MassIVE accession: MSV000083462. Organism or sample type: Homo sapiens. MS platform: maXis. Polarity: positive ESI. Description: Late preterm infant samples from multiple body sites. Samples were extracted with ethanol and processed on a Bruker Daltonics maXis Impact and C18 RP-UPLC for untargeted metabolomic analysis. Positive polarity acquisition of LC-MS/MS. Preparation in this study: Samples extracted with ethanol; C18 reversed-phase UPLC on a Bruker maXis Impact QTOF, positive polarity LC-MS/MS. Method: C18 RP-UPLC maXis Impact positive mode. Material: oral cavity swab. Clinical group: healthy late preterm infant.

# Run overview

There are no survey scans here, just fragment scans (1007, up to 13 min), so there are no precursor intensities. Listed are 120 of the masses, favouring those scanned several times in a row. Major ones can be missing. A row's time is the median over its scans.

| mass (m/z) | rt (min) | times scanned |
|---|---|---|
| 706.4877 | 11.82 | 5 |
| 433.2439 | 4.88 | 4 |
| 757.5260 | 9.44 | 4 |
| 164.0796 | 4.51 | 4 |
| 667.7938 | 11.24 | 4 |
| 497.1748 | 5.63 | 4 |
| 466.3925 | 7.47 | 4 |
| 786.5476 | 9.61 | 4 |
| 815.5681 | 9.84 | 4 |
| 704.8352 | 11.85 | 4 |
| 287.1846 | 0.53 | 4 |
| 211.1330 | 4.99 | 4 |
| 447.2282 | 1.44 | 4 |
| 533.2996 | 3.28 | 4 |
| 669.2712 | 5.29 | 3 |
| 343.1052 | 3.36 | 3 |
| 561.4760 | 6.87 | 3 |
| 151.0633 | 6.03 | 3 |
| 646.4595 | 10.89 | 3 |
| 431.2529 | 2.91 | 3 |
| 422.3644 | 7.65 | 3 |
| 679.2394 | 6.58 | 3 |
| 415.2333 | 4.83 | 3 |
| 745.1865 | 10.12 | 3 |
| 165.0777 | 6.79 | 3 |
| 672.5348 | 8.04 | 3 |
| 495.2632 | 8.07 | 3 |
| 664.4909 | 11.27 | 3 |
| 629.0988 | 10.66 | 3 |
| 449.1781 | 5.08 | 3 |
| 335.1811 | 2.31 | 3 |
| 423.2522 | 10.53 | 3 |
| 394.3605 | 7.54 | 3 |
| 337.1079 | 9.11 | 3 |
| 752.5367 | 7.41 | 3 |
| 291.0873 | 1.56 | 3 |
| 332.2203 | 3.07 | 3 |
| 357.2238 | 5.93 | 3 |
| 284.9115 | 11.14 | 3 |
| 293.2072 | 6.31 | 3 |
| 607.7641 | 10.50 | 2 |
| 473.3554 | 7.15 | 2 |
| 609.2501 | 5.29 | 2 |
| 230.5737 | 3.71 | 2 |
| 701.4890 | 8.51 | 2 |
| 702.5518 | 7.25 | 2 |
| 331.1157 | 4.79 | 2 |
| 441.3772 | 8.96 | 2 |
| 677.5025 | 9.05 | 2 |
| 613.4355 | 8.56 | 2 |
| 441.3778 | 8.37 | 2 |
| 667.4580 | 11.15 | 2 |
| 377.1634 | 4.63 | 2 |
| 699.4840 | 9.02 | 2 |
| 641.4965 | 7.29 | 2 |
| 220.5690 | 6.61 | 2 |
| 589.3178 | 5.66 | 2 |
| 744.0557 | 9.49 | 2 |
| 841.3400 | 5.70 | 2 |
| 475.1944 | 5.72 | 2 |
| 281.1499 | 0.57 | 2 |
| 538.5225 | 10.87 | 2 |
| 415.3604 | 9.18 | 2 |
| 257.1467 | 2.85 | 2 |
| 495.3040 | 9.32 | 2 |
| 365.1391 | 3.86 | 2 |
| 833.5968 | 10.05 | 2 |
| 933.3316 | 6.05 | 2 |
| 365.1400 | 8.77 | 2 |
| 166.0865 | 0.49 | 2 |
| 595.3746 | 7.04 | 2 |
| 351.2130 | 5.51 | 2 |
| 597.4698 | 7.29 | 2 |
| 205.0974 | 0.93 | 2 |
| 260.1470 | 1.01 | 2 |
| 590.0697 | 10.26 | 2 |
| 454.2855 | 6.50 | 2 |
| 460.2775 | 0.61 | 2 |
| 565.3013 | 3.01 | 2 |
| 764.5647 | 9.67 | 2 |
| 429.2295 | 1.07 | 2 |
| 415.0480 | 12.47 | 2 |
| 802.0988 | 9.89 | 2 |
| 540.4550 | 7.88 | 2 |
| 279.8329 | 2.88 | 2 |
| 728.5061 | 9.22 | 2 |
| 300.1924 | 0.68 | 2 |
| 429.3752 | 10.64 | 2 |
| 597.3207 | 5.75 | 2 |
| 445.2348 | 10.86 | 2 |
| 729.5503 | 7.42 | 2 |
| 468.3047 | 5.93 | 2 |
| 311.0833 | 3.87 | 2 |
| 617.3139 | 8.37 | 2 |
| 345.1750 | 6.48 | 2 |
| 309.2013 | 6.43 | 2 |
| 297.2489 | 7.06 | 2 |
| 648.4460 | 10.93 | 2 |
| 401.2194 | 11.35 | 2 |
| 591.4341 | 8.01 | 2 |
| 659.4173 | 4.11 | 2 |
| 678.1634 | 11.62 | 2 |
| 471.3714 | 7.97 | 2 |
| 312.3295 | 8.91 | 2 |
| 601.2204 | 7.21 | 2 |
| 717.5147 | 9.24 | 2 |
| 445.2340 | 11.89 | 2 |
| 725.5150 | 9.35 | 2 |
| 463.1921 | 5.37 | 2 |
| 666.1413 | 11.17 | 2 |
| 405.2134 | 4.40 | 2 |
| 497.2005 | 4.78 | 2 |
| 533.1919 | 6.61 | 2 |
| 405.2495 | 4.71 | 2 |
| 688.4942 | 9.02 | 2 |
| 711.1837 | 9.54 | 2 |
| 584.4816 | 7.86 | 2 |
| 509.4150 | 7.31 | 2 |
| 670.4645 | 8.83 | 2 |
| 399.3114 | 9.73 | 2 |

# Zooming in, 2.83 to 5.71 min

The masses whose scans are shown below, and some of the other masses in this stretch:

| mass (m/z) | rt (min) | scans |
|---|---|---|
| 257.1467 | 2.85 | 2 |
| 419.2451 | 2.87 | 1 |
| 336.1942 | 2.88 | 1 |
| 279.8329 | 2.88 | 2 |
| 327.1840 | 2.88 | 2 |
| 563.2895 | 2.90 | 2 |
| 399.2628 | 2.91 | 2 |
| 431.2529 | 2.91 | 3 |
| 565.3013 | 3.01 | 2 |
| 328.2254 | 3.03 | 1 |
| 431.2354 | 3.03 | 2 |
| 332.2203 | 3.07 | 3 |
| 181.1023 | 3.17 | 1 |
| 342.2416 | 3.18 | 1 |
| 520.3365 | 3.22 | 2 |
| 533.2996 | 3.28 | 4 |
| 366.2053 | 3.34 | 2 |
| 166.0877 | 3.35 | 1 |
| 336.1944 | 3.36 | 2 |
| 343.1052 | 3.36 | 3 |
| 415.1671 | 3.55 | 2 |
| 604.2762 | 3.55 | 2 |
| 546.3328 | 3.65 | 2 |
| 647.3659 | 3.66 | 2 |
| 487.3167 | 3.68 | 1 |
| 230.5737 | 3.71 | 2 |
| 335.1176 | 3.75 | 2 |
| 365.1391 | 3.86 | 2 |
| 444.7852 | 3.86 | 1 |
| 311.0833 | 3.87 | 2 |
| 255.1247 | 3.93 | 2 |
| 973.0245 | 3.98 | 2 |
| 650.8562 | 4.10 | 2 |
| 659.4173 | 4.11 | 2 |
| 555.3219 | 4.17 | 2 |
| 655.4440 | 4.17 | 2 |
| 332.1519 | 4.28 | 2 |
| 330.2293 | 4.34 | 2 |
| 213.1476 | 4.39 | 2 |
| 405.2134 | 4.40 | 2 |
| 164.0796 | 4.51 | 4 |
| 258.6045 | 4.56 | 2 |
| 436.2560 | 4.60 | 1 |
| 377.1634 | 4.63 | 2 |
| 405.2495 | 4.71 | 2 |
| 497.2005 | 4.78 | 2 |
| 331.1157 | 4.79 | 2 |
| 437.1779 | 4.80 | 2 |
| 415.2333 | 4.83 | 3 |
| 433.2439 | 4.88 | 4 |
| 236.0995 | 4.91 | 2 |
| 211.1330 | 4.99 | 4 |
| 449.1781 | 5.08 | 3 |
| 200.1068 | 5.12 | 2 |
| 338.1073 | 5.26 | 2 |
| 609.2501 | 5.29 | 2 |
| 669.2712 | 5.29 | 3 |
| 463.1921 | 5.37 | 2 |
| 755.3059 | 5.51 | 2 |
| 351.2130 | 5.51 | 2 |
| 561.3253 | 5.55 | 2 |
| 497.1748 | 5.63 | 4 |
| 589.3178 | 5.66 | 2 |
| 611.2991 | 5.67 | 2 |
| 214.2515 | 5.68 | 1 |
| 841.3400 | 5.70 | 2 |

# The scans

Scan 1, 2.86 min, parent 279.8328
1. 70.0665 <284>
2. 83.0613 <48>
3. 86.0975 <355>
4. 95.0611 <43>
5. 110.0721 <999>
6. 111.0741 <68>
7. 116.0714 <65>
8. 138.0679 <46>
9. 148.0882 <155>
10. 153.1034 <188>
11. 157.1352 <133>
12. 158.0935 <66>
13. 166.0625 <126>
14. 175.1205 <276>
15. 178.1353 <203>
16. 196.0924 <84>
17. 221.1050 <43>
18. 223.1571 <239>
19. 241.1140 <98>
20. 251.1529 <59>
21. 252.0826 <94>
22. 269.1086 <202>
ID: Low-mass fragments fit 70.0665 C4H8N+. Formula: undetermined. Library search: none.

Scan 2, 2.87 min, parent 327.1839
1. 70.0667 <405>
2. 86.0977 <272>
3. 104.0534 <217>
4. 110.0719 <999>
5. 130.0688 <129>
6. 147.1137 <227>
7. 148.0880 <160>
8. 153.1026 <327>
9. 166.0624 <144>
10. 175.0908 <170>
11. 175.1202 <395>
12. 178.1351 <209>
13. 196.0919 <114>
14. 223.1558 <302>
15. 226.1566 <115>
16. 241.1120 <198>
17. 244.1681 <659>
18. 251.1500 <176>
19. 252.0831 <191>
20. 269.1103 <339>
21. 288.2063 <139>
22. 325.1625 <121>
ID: Low-mass fragments fit 86.0977 C5H12N+, 70.0667 C4H8N+. Tentative formulas, best first: C16H28N2O3P+ 0.26. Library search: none.

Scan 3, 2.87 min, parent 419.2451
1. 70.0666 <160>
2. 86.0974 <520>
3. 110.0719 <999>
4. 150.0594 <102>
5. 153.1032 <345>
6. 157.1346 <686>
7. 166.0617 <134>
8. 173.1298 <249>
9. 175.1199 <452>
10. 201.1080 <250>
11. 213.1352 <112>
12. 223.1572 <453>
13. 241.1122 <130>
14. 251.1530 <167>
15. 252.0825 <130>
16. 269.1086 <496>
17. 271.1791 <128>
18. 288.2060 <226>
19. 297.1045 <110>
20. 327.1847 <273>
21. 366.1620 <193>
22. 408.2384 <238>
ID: Low-mass fragments fit 86.0974 C5H12N+, 70.0666 C4H8N+. Formula: undetermined. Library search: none.

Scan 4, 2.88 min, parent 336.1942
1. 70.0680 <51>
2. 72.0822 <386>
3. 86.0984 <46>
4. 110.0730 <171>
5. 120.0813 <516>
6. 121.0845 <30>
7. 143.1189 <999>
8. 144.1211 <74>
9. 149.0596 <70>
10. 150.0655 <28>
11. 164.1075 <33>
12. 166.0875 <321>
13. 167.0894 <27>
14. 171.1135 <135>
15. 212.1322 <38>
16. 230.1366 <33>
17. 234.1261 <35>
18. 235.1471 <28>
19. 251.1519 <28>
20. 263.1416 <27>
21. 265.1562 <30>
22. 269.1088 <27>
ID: [M+H]+ of C17H25N3O4; a weak lead is Ala-Val-Phe, CC(N)C(=O)NC(C(=O)NC(Cc1ccccc1)C(=O)O)C(C)C or something close to it. (p = 0.52).
Candidates for C17H25N3O4 [M+H]+, with the chance of each:
25% Ala-Val-Phe, CC(N)C(=O)NC(C(=O)NC(Cc1ccccc1)C(=O)O)C(C)C
7% Val-Ala-Phe, CC(NC(=O)C(N)C(C)C)C(=O)NC(Cc1ccccc1)C(=O)O
68% other
Fragment ions:
m/z 171.1135 C8H15N2O2+
m/z 166.0875 C9H12NO2+
m/z 149.0596 C9H9O2+
m/z 143.1189 C7H15N2O+
m/z 120.0813 C8H10N+
m/z 86.0984 C5H12N+
m/z 72.0822 C4H10N+

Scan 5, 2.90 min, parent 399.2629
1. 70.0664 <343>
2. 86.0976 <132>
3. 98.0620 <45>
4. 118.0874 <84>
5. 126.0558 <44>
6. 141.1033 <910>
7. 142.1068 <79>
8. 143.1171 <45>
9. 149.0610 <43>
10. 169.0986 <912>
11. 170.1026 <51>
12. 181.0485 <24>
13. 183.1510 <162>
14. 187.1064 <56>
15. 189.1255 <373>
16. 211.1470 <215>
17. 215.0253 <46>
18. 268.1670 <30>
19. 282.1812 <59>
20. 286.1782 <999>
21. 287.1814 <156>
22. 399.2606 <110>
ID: C19H35N4O5+; most likely C19H34N4O5 as [M+H]+. No structure assigned. (p = 1.00). Class: Polypeptides.
Candidates for C19H34N4O5 [M+H]+, with the chance of each:
12% CCC(C)C(N)C(=O)N1CCCC1C(=O)NC(C)C(=O)NC(C(=O)O)C(C)C (in silico)
4% CC(C)CC(N)C(=O)N1CCCC1C(=O)NC(C)C(=O)NC(C(=O)O)C(C)C (in silico)
84% other
Fragment ions:
m/z 399.2606 C19H35N4O5+ (precursor)
m/z 282.1812 C14H24N3O3+
m/z 189.1255 C8H17N2O3+
m/z 187.1064 C8H15N2O3+
m/z 183.1510 C10H19N2O+
m/z 169.0986 C8H13N2O2+
m/z 149.0610 C9H9O2+
m/z 143.1171 C7H15N2O+
m/z 141.1033 C7H13N2O+
m/z 126.0558 C6H8NO2+
m/z 118.0874 C5H12NO2+
m/z 98.0620 C5H8NO+
m/z 86.0976 C5H12N+
m/z 70.0664 C4H8N+

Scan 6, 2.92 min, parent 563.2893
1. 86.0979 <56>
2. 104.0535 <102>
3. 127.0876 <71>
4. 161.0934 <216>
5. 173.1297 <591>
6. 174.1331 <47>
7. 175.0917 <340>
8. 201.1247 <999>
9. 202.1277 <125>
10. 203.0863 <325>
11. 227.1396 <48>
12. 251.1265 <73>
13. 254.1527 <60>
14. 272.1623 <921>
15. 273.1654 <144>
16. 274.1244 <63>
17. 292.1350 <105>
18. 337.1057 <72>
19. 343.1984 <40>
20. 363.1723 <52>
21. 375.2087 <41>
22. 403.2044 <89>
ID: C23H43N6O8S+; most likely C23H42N6O8S as [M+H]+. No structure assigned. (p = 0.98).
Fragment ions:
m/z 363.1723 C14H27N4O5S+
m/z 337.1057 C12H21N2O7S+
m/z 227.1396 C11H19N2O3+
m/z 201.1247 C9H17N2O3+
m/z 175.0917 C7H15N2OS+
m/z 173.1297 C8H17N2O2+
m/z 161.0934 C6H13N2O3+
m/z 127.0876 C6H11N2O+
m/z 104.0535 C4H10NS+
m/z 86.0979 C5H12N+

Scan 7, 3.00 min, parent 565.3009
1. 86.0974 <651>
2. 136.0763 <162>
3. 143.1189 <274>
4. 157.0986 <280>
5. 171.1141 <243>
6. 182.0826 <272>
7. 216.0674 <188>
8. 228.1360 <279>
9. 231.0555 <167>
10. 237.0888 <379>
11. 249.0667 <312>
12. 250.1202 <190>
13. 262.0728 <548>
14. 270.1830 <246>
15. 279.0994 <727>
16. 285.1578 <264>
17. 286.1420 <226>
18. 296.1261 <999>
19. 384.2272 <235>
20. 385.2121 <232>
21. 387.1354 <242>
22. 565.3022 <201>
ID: C26H41N6O8+; most likely C26H40N6O8 as [M+H]+. No structure assigned. (p = 0.99).
Candidates for C26H40N6O8 [M+H]+, with the chance of each:
13% CC(C)CC(NC(=O)CNC(=O)C(N)C(C)C)C(=O)NC(CC(N)=O)C(=O)NC(Cc1ccc(O)cc1)C(=O)O (in silico)
87% other
Fragment ions:
m/z 565.3022 C26H41N6O8+ (precursor)
m/z 250.1202 C12H16N3O3+
m/z 249.0667 C15H9N2O2+
m/z 228.1360 C10H18N3O3+
m/z 216.0674 C12H10NO3+
m/z 182.0826 C9H12NO3+
m/z 171.1141 C8H15N2O2+
m/z 157.0986 C7H13N2O2+
m/z 143.1189 C7H15N2O+
m/z 136.0763 C8H10NO+
m/z 86.0974 C5H12N+

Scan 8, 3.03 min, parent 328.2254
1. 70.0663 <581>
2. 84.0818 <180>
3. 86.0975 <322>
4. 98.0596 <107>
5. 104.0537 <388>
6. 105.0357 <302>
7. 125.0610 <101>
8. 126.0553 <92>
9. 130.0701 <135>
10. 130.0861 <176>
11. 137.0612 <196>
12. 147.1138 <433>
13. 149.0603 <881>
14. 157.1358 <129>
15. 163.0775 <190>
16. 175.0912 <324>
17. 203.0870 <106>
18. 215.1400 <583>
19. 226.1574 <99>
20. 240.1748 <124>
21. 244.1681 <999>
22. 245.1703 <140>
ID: C16H30N3O4+; most likely C16H29N3O4 as [M+H]+. No structure assigned. (p = 0.96).
Candidates for C16H29N3O4 [M+H]+, with the chance of each:
11% Ile-Pro-Val, CCC(C)C(N)C(=O)N1CCCC1C(=O)NC(C(=O)O)C(C)C
3% Leu-Pro-Val, CC(C)CC(N)C(=O)N1CCCC1C(=O)NC(C(=O)O)C(C)C
3% Diprotin B, CC(C)CC(NC(=O)C1CCCN1C(=O)C(N)C(C)C)C(=O)O
83% other
Fragment ions:
m/z 226.1574 C11H20N3O2+
m/z 215.1400 C10H19N2O3+
m/z 163.0775 C10H11O2+
m/z 157.1358 C8H17N2O+
m/z 149.0603 C9H9O2+
m/z 147.1138 C6H15N2O2+
m/z 137.0612 C8H9O2+
m/z 130.0861 C6H12NO2+
m/z 126.0553 C6H8NO2+
m/z 125.0610 C7H9O2+
m/z 105.0357 C7H5O+
m/z 98.0596 C5H8NO+
m/z 86.0975 C5H12N+
m/z 84.0818 C5H10N+
m/z 70.0663 C4H8N+

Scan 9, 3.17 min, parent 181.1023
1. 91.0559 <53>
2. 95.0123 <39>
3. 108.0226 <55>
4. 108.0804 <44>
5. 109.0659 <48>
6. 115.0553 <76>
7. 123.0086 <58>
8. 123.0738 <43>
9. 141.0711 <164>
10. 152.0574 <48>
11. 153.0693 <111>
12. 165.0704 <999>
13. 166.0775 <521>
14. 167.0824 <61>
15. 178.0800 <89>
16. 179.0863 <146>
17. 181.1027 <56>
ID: Tentative composition C14H13+. (p = 0.53).
Fragment ions:
m/z 181.1027 C14H13+ (precursor)
m/z 165.0704 C13H9+ (loss of CH4)
m/z 153.0693 C12H9+ (loss of C2H4)
m/z 141.0711 C11H9+ (loss of C3H4)
m/z 115.0553 C9H7+ (loss of C5H6)
m/z 91.0559 C7H7+ (loss of C7H6)

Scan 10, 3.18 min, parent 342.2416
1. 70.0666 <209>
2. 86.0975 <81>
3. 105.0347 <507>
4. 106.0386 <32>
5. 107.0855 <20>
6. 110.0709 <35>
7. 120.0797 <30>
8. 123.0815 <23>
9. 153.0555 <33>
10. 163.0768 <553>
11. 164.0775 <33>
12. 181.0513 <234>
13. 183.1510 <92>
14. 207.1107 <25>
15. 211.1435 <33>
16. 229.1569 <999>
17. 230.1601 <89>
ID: [M+H]+ of C17H31N3O4: diprotin A, CCC(C)C(N)C(=O)N1CCCC1C(=O)NC(C(=O)O)C(C)CC, or an isomer much like it. (p = 0.92).
Candidates for C17H31N3O4 [M+H]+, with the chance of each:
6% diprotin A, CCC(C)C(N)C(=O)N1CCCC1C(=O)NC(C(=O)O)C(C)CC
5% Ile-Pro-Leu, CCC(C)C(N)C(=O)N1CCCC1C(=O)NC(CC(C)C)C(=O)O
89% other
Fragment ions:
m/z 183.1510 C10H19N2O+
m/z 181.0513 C9H9O4+
m/z 163.0768 C10H11O2+
m/z 105.0347 C7H5O+
m/z 86.0975 C5H12N+
m/z 70.0666 C4H8N+

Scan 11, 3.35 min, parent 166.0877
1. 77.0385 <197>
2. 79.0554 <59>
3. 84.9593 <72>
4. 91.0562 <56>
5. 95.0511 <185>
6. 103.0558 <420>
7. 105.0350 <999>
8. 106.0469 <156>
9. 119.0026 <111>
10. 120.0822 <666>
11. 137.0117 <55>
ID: Precursor loses CH2O2 to 120.0822. Tentative formulas, best first: C9H12NO2+ 0.70. If right, neutral C9H11NO2, [M+H]+. Under C9H12NO2+: peaks explained: 120.0822 C8H10N+, 105.0350 C7H5O+, 103.0558 C8H7+, 95.0511 C6H7O+, 91.0562 C7H7+, 79.0554 C6H7+, 77.0385 C6H5+. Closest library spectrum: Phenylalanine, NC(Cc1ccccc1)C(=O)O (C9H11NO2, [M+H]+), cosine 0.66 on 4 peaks; too weak to name it.

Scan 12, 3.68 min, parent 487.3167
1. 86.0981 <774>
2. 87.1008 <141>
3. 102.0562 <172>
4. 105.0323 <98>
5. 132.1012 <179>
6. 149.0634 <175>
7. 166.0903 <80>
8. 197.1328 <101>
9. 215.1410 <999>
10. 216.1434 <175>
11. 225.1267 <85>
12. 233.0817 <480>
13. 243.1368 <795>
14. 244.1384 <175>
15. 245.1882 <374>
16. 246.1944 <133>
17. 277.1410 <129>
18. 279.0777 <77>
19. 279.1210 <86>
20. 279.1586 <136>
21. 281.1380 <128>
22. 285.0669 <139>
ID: C23H43N4O7+; most likely C23H42N4O7 as [M+H]+. No structure assigned. (p = 0.94).
Fragment ions:
m/z 279.1210 C10H19N2O7+
m/z 277.1410 C11H21N2O6+
m/z 215.1410 C10H19N2O3+
m/z 197.1328 C15H17+
m/z 132.1012 C6H14NO2+
m/z 102.0562 C4H8NO2+
m/z 86.0981 C5H12N+

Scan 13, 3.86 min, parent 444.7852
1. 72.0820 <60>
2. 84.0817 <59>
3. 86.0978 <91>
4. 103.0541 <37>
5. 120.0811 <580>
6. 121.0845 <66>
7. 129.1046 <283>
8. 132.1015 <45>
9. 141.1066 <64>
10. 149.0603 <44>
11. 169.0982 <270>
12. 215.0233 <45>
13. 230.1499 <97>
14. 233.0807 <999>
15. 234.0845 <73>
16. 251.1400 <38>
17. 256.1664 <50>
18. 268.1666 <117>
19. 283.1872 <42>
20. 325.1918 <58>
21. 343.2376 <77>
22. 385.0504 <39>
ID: Low-mass fragments fit 86.0978 C5H12N+, 84.0817 C5H10N+, 72.0820 C4H10N+. Formula: undetermined. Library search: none.

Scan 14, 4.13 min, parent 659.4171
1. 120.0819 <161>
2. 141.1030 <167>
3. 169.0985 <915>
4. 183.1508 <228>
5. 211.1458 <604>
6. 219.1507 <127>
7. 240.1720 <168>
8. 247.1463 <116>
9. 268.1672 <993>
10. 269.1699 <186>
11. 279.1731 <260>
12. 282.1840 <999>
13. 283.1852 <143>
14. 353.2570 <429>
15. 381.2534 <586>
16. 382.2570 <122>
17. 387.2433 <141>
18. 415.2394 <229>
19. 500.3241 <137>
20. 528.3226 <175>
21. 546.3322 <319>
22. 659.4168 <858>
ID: C34H55N6O7+; most likely C34H54N6O7 as [M+H]+. No structure assigned. (p = 0.99).
Fragment ions:
m/z 659.4168 C34H55N6O7+ (precursor)
m/z 415.2394 C22H31N4O4+
m/z 268.1672 C13H22N3O3+
m/z 240.1720 C12H22N3O2+
m/z 219.1507 C13H19N2O+
m/z 211.1458 C11H19N2O2+
m/z 183.1508 C10H19N2O+
m/z 169.0985 C8H13N2O2+
m/z 141.1030 C7H13N2O+
m/z 120.0819 C8H10N+

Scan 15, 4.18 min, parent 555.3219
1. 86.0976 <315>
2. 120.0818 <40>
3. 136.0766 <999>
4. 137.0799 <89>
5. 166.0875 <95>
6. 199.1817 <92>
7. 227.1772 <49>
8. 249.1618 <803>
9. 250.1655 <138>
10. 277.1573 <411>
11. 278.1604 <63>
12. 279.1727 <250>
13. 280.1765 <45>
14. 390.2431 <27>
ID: Ion formula C30H43N4O6+; adduct and structure open. (p = 1.00).
Fragment ions:
m/z 227.1772 C12H23N2O2+
m/z 199.1817 C11H23N2O+
m/z 166.0875 C9H12NO2+
m/z 136.0766 C8H10NO+
m/z 120.0818 C8H10N+
m/z 86.0976 C5H12N+

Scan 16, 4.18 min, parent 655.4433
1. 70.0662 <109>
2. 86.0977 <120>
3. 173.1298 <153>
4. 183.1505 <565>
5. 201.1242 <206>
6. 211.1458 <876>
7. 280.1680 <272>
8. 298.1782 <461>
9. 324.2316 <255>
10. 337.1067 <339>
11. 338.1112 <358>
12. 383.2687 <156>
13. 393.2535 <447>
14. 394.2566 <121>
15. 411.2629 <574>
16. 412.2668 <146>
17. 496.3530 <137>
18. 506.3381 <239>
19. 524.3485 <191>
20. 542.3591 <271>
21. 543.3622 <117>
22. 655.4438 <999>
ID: C32H59N6O8+; most likely C32H58N6O8 as [M+H]+. No structure assigned. (p = 0.99).
Fragment ions:
m/z 655.4438 C32H59N6O8+ (precursor)
m/z 411.2629 C20H35N4O5+
m/z 211.1458 C11H19N2O2+
m/z 201.1242 C9H17N2O3+
m/z 183.1505 C10H19N2O+
m/z 173.1298 C8H17N2O2+
m/z 86.0977 C5H12N+
m/z 70.0662 C4H8N+

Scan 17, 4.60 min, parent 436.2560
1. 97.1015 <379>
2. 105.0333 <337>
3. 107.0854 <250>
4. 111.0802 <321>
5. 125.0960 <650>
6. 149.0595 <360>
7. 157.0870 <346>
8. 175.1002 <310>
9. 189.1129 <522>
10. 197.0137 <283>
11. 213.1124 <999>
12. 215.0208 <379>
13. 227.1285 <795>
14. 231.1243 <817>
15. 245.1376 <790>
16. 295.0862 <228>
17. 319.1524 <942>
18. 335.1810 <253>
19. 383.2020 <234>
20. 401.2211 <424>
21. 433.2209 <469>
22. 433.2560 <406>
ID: Ion formula C20H38NO9+; adduct and structure open. (p = 0.97).
Fragment ions:
m/z 401.2211 C20H33O8+ (loss of H2O + NH3)
m/z 319.1524 C18H23O5+
m/z 245.1376 C12H21O5+
m/z 231.1243 C11H19O5+
m/z 227.1285 C12H19O4+
m/z 215.0208 C8H7O7+
m/z 213.1124 C11H17O4+
m/z 189.1129 C9H17O4+
m/z 157.0870 C8H13O3+
m/z 149.0595 C9H9O2+
m/z 125.0960 C8H13O+
m/z 111.0802 C7H11O+
m/z 107.0854 C8H11+
m/z 105.0333 C7H5O+
m/z 97.1015 C7H13+

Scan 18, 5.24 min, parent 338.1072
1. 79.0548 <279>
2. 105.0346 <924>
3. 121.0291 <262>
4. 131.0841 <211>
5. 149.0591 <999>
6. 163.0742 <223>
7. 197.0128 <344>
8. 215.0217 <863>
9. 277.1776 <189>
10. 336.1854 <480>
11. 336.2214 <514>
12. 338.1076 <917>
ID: [M+Na]+ of C18H18O5; best candidate, uncertain: Diethylene glycol dibenzoate, O=C(OCCOCCOC(=O)c1ccccc1)c1ccccc1. What was isolated is the M+1 isotope of that ion. (p = 0.65)

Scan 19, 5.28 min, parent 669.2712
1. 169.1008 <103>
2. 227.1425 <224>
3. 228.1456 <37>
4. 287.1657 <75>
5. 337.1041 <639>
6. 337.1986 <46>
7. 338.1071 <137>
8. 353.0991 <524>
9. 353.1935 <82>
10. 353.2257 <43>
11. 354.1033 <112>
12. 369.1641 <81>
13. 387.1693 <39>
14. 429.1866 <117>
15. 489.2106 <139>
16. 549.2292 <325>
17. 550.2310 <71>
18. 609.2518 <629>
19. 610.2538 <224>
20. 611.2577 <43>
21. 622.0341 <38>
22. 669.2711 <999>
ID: Tentative composition C30H46NaO15+. (p = 0.69).
Fragment ions:
m/z 669.2711 C30H46NaO15+ (precursor)
m/z 609.2518 C28H42NaO13+ (loss of C2H4O2)
m/z 489.2106 C24H34NaO9+
m/z 429.1866 C22H30NaO7+
m/z 387.1693 C18H27O9+
m/z 369.1641 C20H26NaO5+

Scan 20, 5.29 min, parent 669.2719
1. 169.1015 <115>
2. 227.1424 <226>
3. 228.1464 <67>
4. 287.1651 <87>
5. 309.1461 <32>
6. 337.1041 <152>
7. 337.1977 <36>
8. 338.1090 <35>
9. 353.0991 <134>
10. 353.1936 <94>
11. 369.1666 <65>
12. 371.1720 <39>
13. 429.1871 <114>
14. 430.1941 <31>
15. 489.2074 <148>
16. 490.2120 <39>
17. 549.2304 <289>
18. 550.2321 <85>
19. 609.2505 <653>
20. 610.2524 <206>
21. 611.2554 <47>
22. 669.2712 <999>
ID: Tentative composition C30H46NaO15+. (p = 0.69).
Fragment ions:
m/z 669.2712 C30H46NaO15+ (precursor)
m/z 609.2505 C28H42NaO13+ (loss of C2H4O2)
m/z 489.2074 C24H34NaO9+
m/z 429.1871 C22H30NaO7+
m/z 369.1666 C20H26NaO5+
m/z 169.1015 C13H13+

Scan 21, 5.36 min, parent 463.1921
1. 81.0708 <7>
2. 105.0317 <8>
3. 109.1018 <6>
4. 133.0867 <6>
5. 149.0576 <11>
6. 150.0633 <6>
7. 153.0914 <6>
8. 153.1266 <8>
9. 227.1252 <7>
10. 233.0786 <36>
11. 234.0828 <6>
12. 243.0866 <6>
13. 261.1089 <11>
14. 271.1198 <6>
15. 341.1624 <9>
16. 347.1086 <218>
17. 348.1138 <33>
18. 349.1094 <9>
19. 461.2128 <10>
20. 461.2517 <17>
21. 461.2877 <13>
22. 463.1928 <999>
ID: C22H32NaO9+; most likely C22H32O9 as [M+Na]+. No structure assigned. (p = 0.86).
Fragment ions:
m/z 463.1928 C22H32NaO9+ (precursor)
m/z 347.1086 C16H20NaO7+
m/z 341.1624 C17H25O7+
m/z 261.1089 C13H18NaO4+
m/z 233.0786 C11H14NaO4+
m/z 149.0576 C7H10NaO2+

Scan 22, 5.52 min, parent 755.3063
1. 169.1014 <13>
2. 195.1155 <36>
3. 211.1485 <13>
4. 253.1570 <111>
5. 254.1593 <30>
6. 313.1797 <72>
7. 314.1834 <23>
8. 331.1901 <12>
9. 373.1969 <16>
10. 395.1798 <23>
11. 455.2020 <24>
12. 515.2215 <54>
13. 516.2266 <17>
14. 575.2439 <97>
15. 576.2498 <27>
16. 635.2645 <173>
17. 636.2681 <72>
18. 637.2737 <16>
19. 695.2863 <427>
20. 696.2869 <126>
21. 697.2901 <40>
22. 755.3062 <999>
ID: Tentative composition C34H52NaO17+. (p = 0.67).
Fragment ions:
m/z 755.3062 C34H52NaO17+ (precursor)
m/z 695.2863 C32H48NaO15+ (loss of C2H4O2)
m/z 575.2439 C28H40NaO11+
m/z 515.2215 C26H36NaO9+
m/z 455.2020 C24H32NaO7+

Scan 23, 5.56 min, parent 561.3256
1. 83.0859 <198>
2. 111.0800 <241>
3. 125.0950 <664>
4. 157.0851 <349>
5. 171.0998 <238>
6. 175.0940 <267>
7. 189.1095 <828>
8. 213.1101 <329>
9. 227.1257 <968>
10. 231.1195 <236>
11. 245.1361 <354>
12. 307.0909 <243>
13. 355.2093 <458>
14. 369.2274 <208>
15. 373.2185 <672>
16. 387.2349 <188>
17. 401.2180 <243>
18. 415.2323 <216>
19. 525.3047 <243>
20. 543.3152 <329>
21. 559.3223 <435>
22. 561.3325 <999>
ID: Ion formula C28H49O11+; adduct and structure open. This scan alone may not settle the call.

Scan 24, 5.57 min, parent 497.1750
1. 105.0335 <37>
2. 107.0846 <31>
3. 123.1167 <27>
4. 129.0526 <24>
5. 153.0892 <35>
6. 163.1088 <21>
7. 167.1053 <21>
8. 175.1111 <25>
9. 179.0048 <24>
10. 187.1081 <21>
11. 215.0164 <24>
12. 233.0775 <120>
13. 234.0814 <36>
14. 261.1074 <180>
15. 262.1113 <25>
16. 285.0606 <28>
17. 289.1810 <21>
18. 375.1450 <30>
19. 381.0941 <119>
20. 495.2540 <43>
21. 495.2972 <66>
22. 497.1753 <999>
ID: C25H30NaO9+; most likely C25H30O9 as [M+Na]+. No structure assigned. This scan alone may not settle the call. (p = 0.86).
Fragment ions:
m/z 497.1753 C25H30NaO9+ (precursor)
m/z 381.0941 C19H18NaO7+
m/z 233.0775 C11H14NaO4+
m/z 215.0164 C6H8NaO7+
m/z 187.1081 C11H16NaO+
m/z 163.1088 C9H16NaO+
m/z 153.0892 C7H14NaO2+
m/z 129.0526 C4H10NaO3+
m/z 105.0335 C7H5O+

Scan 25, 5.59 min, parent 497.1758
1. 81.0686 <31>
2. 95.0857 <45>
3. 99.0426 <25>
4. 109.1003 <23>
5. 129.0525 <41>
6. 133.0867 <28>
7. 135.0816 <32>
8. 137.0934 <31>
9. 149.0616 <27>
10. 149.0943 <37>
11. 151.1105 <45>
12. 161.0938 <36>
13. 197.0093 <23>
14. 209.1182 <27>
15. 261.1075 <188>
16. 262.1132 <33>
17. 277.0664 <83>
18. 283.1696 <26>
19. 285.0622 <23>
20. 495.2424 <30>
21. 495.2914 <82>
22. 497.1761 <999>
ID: C25H30NaO9+; most likely C25H30O9 as [M+Na]+. No structure assigned. (p = 0.85). Class: Benzene and substituted derivatives. This scan alone may not settle the call.
Fragment ions:
m/z 497.1761 C25H30NaO9+ (precursor)
m/z 277.0664 C12H14NaO6+
m/z 261.1075 C13H18NaO4+
m/z 209.1182 C12H17O3+
m/z 197.0093 C8H5O6+
m/z 161.0938 C9H14NaO+
m/z 149.0943 C8H14NaO+
m/z 149.0616 C9H9O2+
m/z 137.0934 C7H14NaO+
m/z 135.0816 C9H11O+
m/z 133.0867 C6H13O3+
m/z 129.0525 C4H10NaO3+
m/z 95.0857 C7H11+

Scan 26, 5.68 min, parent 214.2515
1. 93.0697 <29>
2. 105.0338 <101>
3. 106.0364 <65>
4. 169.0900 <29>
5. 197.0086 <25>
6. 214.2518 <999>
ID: Tentative composition C14H32N+. This scan alone may not settle the call.

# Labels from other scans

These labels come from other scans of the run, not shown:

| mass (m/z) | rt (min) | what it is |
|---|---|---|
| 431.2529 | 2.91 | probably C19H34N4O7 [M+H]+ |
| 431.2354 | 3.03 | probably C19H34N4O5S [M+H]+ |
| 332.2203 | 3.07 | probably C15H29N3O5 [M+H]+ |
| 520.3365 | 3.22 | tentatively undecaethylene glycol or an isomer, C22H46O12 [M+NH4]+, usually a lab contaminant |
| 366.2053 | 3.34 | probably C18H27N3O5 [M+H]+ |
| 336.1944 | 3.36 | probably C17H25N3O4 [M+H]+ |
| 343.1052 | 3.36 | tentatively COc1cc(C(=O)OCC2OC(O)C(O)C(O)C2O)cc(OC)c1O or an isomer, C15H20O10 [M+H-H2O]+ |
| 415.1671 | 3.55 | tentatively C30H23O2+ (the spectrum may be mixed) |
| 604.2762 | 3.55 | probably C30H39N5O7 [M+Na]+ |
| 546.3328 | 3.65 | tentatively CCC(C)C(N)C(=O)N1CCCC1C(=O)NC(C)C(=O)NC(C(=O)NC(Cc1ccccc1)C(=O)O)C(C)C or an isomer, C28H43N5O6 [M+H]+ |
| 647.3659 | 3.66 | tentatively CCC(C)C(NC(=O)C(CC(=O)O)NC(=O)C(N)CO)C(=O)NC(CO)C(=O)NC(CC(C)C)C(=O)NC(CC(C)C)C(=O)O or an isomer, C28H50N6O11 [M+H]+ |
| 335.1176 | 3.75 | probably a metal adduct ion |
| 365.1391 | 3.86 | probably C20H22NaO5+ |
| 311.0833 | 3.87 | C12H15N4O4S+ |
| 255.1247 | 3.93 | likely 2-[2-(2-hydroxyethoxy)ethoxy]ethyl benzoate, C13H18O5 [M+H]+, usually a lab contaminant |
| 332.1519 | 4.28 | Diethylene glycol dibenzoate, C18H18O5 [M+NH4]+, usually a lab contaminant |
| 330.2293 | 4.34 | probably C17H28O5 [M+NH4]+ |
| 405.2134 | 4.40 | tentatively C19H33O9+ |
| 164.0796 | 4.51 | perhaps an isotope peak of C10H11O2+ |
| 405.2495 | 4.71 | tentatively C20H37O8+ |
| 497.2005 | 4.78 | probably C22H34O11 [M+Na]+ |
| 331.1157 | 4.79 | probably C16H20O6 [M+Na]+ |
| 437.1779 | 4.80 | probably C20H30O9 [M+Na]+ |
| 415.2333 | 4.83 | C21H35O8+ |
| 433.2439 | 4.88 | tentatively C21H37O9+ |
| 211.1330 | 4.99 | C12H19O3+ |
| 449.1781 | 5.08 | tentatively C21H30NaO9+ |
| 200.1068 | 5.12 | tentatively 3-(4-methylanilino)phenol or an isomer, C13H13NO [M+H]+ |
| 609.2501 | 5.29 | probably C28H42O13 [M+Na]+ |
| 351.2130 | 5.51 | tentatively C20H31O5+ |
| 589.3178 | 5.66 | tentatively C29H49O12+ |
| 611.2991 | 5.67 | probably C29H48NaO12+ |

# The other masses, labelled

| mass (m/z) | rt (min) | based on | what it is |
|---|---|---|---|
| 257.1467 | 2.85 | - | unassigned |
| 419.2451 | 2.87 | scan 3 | unassigned |
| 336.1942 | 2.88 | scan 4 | tentatively Ala-Val-Phe or an isomer, C17H25N3O4 [M+H]+ |
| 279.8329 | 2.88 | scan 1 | unassigned |
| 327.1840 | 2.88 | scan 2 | unassigned |
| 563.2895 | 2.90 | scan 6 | probably C23H42N6O8S [M+H]+ |
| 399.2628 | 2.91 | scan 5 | probably C19H34N4O5 [M+H]+ |
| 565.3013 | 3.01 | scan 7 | probably C26H40N6O8 [M+H]+ |
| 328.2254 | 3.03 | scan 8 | probably C16H29N3O4 [M+H]+ |
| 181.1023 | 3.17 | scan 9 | tentatively C14H13+ |
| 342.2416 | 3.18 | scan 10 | diprotin A or an isomer, C17H31N3O4 [M+H]+ |
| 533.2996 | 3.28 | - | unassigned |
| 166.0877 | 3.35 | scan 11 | unassigned |
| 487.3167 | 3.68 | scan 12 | probably C23H42N4O7 [M+H]+ |
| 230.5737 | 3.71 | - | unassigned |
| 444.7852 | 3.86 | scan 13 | unassigned |
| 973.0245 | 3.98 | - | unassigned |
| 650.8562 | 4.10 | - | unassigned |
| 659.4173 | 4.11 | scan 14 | probably C34H54N6O7 [M+H]+ |
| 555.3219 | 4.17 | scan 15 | C30H43N4O6+ |
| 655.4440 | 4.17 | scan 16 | probably C32H58N6O8 [M+H]+ |
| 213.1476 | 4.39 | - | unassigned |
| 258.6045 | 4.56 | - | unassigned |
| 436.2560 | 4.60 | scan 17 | C20H38NO9+ |
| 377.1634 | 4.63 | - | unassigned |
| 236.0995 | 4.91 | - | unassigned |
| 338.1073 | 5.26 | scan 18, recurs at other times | perhaps an isotope peak of C18H18NaO5+ (perhaps background, or a peak's tail) |
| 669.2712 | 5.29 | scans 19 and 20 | tentatively C30H46NaO15+ |
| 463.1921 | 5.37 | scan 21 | probably C22H32O9 [M+Na]+ |
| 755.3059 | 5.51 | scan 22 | tentatively C34H52NaO17+ |
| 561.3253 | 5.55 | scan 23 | probably C28H49O11+ |
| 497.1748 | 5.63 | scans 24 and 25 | probably C25H30O9 [M+Na]+ |
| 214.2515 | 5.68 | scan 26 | tentatively C14H32N+ |
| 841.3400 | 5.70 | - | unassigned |